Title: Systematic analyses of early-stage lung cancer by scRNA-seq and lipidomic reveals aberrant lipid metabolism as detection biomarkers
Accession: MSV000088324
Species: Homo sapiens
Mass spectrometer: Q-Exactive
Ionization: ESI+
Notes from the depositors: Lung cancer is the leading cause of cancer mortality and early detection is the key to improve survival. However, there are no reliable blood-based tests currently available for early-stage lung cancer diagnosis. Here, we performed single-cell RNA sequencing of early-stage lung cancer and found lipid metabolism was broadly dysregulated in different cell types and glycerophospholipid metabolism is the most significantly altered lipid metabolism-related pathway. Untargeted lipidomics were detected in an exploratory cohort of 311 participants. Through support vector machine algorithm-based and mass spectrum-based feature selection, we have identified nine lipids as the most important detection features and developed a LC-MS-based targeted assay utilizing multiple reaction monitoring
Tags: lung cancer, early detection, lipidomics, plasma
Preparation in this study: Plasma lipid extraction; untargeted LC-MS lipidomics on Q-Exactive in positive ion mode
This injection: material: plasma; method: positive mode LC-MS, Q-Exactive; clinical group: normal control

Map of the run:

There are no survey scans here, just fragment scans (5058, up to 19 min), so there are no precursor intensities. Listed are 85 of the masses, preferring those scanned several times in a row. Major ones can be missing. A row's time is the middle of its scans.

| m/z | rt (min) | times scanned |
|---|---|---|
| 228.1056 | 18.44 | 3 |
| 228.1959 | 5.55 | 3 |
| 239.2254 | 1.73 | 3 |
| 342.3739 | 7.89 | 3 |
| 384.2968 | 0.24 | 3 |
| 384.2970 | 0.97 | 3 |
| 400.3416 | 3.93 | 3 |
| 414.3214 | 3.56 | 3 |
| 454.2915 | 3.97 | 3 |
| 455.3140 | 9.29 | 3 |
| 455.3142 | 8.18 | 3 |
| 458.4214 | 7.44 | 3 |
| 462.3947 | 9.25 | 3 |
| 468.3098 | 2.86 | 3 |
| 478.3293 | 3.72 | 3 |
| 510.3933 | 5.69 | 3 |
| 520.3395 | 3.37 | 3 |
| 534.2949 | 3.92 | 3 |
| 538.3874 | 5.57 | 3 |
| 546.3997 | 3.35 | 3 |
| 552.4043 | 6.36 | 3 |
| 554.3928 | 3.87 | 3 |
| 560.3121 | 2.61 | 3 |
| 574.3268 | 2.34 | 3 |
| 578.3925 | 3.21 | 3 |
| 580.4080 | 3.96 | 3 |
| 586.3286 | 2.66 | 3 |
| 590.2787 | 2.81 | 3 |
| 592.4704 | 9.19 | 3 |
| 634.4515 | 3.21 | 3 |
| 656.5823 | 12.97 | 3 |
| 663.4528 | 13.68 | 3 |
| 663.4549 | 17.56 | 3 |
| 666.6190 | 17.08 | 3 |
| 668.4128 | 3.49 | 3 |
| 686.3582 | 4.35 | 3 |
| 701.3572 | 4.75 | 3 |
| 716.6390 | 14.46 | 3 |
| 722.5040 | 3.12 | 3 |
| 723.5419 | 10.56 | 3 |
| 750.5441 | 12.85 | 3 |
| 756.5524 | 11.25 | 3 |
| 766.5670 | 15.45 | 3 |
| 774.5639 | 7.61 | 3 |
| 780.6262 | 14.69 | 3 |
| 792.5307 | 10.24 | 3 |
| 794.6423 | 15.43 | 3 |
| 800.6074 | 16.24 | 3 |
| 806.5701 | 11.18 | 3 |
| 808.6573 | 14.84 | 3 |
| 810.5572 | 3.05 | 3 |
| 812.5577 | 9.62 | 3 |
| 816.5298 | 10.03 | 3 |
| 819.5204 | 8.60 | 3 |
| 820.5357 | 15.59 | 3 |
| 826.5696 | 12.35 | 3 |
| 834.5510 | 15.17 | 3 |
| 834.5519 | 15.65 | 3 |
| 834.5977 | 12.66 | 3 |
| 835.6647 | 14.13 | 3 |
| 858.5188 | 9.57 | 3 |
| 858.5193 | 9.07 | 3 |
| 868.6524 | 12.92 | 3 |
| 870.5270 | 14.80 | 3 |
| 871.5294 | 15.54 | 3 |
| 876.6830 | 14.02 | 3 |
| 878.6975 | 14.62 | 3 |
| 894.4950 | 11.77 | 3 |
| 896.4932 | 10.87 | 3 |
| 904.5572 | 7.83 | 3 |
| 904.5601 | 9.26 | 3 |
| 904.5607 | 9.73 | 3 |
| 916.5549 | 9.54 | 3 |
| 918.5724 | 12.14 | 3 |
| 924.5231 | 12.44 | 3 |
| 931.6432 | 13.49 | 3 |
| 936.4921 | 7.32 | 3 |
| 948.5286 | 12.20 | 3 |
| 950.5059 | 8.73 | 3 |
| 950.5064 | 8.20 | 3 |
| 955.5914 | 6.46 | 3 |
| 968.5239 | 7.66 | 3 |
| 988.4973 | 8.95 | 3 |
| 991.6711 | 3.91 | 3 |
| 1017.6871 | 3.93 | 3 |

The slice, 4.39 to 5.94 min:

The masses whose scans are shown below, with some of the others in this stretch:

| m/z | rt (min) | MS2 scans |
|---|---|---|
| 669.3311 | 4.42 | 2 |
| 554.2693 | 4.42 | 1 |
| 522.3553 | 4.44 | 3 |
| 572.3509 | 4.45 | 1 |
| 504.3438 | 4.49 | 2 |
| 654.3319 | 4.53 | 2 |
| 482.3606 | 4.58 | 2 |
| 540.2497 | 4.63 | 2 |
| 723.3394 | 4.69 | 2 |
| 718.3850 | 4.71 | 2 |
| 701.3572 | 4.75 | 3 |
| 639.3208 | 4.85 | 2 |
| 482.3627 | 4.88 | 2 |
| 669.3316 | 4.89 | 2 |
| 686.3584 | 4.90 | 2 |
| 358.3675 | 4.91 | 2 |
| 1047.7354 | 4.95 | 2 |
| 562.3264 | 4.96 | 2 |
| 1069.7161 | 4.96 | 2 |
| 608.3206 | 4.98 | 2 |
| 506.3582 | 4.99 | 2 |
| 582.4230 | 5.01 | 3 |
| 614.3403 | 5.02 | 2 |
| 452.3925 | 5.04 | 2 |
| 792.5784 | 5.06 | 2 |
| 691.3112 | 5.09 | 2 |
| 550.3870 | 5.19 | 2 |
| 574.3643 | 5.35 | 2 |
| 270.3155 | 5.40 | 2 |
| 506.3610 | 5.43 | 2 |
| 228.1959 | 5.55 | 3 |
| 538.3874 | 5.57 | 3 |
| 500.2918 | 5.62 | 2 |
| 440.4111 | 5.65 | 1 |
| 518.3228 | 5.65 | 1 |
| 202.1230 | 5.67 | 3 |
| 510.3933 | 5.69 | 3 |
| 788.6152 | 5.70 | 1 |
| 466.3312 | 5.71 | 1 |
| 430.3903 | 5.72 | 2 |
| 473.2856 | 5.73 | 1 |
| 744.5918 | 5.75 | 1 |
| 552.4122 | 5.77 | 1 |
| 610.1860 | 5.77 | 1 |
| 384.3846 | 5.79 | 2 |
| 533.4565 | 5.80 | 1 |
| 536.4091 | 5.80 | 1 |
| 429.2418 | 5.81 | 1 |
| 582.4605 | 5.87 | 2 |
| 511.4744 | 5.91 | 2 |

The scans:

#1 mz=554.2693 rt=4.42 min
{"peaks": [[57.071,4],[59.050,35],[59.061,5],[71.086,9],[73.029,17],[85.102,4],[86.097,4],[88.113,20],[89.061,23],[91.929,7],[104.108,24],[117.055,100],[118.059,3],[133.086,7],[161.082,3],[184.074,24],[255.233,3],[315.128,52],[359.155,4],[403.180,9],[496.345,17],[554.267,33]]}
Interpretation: By mass alone: 117.055 C5H9O3+, 104.108 C5H14NO+, 89.061 C4H9O2+, 88.113 C5H14N+, 73.029 C3H5O2+, 71.086 C5H11+, 59.050 C3H7O+. Formula: undetermined. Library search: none.

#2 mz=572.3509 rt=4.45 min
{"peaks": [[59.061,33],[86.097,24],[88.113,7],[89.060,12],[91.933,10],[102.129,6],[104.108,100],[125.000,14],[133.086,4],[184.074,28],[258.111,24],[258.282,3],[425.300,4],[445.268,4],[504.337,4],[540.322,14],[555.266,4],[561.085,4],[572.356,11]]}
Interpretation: A weak lead: LPC O-20:2, C28H56NO6P, [M+K]+. (p = 0.57).
Peak assignments: 86.097 = C5H12N+; 88.113 = C5H14N+; 102.129 = C6H16N+; 104.108 = C5H14NO+; 540.322 = C27H52KNO5P+; 572.356 = C28H56KNO6P+ (precursor)

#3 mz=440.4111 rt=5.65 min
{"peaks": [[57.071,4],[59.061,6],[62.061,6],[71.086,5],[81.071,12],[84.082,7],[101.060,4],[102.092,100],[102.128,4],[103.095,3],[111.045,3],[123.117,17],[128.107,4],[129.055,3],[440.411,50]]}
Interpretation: Ranked ion formulas (unconfirmed): C27H54NO3+, score 0.76. Top candidate: [M+H]+ of C27H53NO3. Assuming C27H54NO3+: fragments: 123.117 C9H15+, 102.092 C5H12NO+, 84.082 C5H10N+, 81.071 C6H9+, 71.086 C5H11+, 62.061 C2H8NO+. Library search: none. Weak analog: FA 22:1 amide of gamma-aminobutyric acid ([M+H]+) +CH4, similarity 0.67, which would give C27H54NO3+.

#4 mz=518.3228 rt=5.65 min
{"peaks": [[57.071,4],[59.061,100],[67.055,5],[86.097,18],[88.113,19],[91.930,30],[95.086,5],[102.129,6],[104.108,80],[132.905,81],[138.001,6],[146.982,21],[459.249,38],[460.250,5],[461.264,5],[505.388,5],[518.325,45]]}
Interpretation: A weak lead: LPC 16:0, C24H50NO7P, [M+Na]+.

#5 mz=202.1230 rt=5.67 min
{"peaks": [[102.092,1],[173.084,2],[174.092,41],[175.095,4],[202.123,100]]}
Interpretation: [M+H]+ of C13H15NO; best candidate, uncertain: 6-ethoxy-2,4-dimethylquinoline, CCOc1ccc2nc(C)cc(C)c2c1. (p = 0.66).
Peak assignments: 174.092 = C11H12NO+; 202.123 = C13H16NO+ (precursor)
Structure candidates for C13H15NO [M+H]+, most likely first: 6-ethoxy-2,4-dimethylquinoline, CCOc1ccc2nc(C)cc(C)c2c1 0.66; something else 0.34

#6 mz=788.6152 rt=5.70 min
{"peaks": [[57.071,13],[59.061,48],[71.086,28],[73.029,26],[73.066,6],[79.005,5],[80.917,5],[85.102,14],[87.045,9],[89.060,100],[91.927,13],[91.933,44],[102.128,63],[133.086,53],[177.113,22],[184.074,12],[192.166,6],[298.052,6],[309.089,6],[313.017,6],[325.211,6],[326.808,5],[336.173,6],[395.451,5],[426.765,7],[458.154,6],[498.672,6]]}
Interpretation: Best ion formula, uncertain: C40H86NO13+. (p = 0.64).
Peak assignments: 57.071 = C4H9+; 71.086 = C5H11+; 73.029 = C3H5O2+; 73.066 = C4H9O+; 85.102 = C6H13+; 87.045 = C4H7O2+; 89.060 = C4H9O2+; 133.086 = C6H13O3+; 177.113 = C8H17O4+

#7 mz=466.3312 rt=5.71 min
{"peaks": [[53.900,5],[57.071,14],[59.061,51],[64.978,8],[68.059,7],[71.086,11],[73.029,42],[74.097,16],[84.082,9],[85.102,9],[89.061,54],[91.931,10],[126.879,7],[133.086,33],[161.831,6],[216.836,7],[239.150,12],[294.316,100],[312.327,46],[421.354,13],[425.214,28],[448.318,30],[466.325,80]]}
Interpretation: By mass alone: 89.061 C4H9O2+, 85.102 C6H13+, 84.082 C5H10N+, 74.097 C4H12N+, 73.029 C3H5O2+, 71.086 C5H11+, 59.061 C2H7N2+, 57.071 C4H9+. Ranked ion formulas (unconfirmed): C25H44N3O5+, score 0.13. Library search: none.

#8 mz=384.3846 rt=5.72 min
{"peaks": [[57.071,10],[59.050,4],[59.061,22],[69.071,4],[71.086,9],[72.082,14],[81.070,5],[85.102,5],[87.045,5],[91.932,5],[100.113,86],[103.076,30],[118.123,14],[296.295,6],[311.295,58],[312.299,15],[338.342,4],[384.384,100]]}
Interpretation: Tentatively Diethylaminoethyl stearate, CCCCCCCCCCCCCCCCCC(=O)OCCN(CC)CC or a related isomer (C24H49NO2, [M+H]+). (p = 0.59). Likely class: Fatty Acyls.
Peak assignments: 57.071 = C4H9+; 59.050 = C3H7O+; 69.071 = C5H9+; 71.086 = C5H11+; 72.082 = C4H10N+; 81.070 = C6H9+; 85.102 = C6H13+; 87.045 = C4H7O2+; 100.113 = C6H14N+; 103.076 = C5H11O2+; 118.123 = C6H16NO+; 296.295 = C19H38NO+; 311.295 = C20H39O2+; 338.342 = C22H44NO+; 384.384 = C24H50NO2+ (precursor)

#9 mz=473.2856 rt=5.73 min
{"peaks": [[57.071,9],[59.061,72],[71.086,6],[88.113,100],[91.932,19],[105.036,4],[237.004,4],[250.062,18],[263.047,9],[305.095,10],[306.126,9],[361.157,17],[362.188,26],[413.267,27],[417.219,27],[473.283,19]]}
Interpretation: Neutral losses: C2H4O2 to 413.267. By mass alone: 88.113 C5H14N+, 71.086 C5H11+, 59.061 C2H7N2+, 57.071 C4H9+. Formula: undetermined. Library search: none.

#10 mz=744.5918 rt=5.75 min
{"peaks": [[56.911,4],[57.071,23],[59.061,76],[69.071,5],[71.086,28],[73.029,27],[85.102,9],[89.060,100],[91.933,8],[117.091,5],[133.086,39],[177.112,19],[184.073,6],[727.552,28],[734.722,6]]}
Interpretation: By mass alone: 89.060 C4H9O2+, 85.102 C6H13+, 73.029 C3H5O2+, 71.086 C5H11+, 69.071 C5H9+, 59.061 C2H7N2+, 57.071 C4H9+. Formula: undetermined. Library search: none.

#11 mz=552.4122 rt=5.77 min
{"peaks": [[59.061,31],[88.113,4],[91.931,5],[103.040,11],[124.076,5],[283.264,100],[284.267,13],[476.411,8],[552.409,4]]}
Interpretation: Likely CCCCCCCCCCCCCCCC(=O)OCCOCCOCCOCCOCCOCC(=O)O or a close isomer (C28H54O9, [M+NH4]+). (p = 0.72).
Peak assignments: 103.040 = C4H7O3+; 283.264 = C18H35O2+; 552.409 = C28H58NO9+ (precursor)

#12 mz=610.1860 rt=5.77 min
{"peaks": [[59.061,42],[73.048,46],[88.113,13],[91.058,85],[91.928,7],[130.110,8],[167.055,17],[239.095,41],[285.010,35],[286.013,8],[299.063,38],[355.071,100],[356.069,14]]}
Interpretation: Reads as siloxane background ion. (p = 0.95)

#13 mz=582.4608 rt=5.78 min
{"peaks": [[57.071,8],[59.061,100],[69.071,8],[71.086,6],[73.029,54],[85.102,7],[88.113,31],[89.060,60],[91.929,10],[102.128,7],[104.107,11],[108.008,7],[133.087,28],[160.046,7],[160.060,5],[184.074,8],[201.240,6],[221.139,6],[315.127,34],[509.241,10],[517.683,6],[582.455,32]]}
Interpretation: By mass alone: 104.107 C5H14NO+, 102.128 C6H16N+, 89.060 C4H9O2+, 88.113 C5H14N+, 85.102 C6H13+, 73.029 C3H5O2+, 71.086 C5H11+, 69.071 C5H9+, 59.061 C2H7N2+, 57.071 C4H9+. Formula: undetermined. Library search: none.

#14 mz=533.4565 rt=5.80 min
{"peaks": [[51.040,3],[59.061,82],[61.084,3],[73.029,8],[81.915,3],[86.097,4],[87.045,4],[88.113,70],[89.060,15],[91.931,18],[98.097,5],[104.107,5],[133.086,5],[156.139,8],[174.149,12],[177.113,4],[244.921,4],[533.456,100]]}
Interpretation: Ion formula C32H62NaO4+; adduct and structure open. This ion alone may not settle the call. Some main peaks are unassigned, so the spectrum may be mixed.

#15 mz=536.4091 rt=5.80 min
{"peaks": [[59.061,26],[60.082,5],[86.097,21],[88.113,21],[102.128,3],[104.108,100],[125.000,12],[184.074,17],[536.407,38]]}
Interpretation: Likely the lipid LPC O-20:1 (C28H58NO6P, [M+H]+). (p = 0.84).
Peak assignments: 60.082 = C3H10N+; 86.097 = C5H12N+; 88.113 = C5H14N+; 104.108 = C5H14NO+; 125.000 = C2H6O4P+; 536.407 = C28H59NO6P+ (precursor)

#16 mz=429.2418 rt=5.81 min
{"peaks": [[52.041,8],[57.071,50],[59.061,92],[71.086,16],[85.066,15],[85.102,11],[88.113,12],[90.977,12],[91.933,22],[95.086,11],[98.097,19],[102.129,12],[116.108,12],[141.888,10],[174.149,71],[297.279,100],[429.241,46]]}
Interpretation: By mass alone: 102.129 C6H16N+, 98.097 C6H12N+, 95.086 C7H11+, 88.113 C5H14N+, 85.102 C6H13+, 71.086 C5H11+, 59.061 C2H7N2+, 57.071 C4H9+. Ranked ion formulas (unconfirmed): C21H37N2O5S+, score 0.21. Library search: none.

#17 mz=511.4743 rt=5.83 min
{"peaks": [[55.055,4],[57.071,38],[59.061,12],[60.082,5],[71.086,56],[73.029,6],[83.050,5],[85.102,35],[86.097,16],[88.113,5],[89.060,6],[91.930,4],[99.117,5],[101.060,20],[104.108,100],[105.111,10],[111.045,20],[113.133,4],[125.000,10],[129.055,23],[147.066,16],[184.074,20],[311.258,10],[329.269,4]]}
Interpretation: By mass alone: 104.108 C5H14NO+, 99.117 C7H15+, 89.060 C4H9O2+, 88.113 C5H14N+, 86.097 C5H12N+, 85.102 C6H13+, 73.029 C3H5O2+, 71.086 C5H11+, 60.082 C3H10N+, 59.061 C2H7N2+, 57.071 C4H9+. Formula: undetermined. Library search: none.

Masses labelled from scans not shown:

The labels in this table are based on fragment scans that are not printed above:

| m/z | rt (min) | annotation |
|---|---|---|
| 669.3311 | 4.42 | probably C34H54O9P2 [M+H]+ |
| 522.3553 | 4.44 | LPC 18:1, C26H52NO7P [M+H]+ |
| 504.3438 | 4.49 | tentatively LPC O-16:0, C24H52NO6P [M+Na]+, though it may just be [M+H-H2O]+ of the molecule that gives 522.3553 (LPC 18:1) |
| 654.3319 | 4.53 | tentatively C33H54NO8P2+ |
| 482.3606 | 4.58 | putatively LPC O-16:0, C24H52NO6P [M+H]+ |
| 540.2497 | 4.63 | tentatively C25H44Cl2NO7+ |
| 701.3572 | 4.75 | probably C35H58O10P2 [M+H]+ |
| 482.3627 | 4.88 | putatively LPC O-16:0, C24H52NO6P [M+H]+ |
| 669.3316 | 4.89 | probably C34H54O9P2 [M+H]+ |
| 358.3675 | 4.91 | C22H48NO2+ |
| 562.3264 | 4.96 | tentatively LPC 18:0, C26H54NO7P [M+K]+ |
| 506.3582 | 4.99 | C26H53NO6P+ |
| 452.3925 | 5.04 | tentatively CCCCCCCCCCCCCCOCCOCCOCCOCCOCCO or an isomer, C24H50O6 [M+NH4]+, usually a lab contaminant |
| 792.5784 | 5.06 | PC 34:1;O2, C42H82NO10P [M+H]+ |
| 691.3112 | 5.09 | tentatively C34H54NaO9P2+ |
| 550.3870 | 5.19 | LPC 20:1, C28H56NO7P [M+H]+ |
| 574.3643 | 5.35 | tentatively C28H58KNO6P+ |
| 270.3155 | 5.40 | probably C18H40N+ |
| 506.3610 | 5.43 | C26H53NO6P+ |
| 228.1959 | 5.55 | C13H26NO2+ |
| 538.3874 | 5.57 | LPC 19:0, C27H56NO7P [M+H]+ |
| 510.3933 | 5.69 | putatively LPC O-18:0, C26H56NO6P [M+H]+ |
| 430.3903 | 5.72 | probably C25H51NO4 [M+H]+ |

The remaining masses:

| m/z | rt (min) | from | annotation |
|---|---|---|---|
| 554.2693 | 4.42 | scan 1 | no label |
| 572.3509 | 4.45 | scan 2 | tentatively LPC O-20:2, C28H56NO6P [M+K]+ |
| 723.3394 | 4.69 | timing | probably [M+Na]+ of the molecule that gives 701.3572 (C35H58O10P2) |
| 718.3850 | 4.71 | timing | probably [M+NH4]+ of the molecule that gives 701.3572 (C35H58O10P2) |
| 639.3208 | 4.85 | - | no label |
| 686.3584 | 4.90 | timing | probably [M+NH4]+ of the molecule that gives 669.3316 (C34H54O9P2) |
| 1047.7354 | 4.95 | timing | probably [2M+H]+ of the molecule that gives 562.3264 (tentatively LPC 18:0) |
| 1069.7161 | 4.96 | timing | probably [2M+Na]+ of the molecule that gives 562.3264 (tentatively LPC 18:0) |
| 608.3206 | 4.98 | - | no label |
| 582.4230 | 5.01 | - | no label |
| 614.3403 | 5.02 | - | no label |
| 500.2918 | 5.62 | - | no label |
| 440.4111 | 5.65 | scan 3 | no label |
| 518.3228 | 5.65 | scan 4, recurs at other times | tentatively LPC 16:0, C24H50NO7P [M+Na]+ (perhaps background, or a peak's tail) |
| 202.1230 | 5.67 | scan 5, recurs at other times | tentatively 6-ethoxy-2,4-dimethylquinoline, C13H15NO [M+H]+ (perhaps background, or a peak's tail) |
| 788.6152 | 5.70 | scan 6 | tentatively C40H86NO13+ |
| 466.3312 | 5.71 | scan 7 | no label |
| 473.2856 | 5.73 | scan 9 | no label |
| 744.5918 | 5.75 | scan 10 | no label |
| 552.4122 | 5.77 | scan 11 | likely CCCCCCCCCCCCCCCC(=O)OCCOCCOCCOCCOCCOCC(=O)O or an isomer, C28H54O9 [M+NH4]+, usually a lab contaminant |
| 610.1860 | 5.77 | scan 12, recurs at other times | probably a siloxane background ion (perhaps background, or a peak's tail) |
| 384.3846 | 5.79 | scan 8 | tentatively Diethylaminoethyl stearate or an isomer, C24H49NO2 [M+H]+, usually a lab contaminant |
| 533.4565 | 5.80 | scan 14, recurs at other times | probably C32H62NaO4+ (the spectrum may be mixed) (perhaps background, or a peak's tail) |
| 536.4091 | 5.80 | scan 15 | likely LPC O-20:1, C28H58NO6P [M+H]+ |
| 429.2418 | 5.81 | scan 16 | no label |
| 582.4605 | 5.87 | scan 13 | no label |
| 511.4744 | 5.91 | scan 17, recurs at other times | no label (perhaps background, or a peak's tail) |

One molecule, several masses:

- At 4.75 min, 3 masses probably come from one molecule, C35H58O10P2: 701.3572 [M+H]+, 723.3394 [M+Na]+ and 718.3850 [M+NH4]+.
- At 4.89 min, 2 masses probably come from one molecule, C34H54O9P2: 669.3316 [M+H]+ and 686.3584 [M+NH4]+.
- At 4.96 min, 3 masses probably come from one molecule, tentatively LPC 18:0 (C26H54NO7P): 562.3264 [M+K]+, 1047.7354 [2M+H]+ and 1069.7161 [2M+Na]+.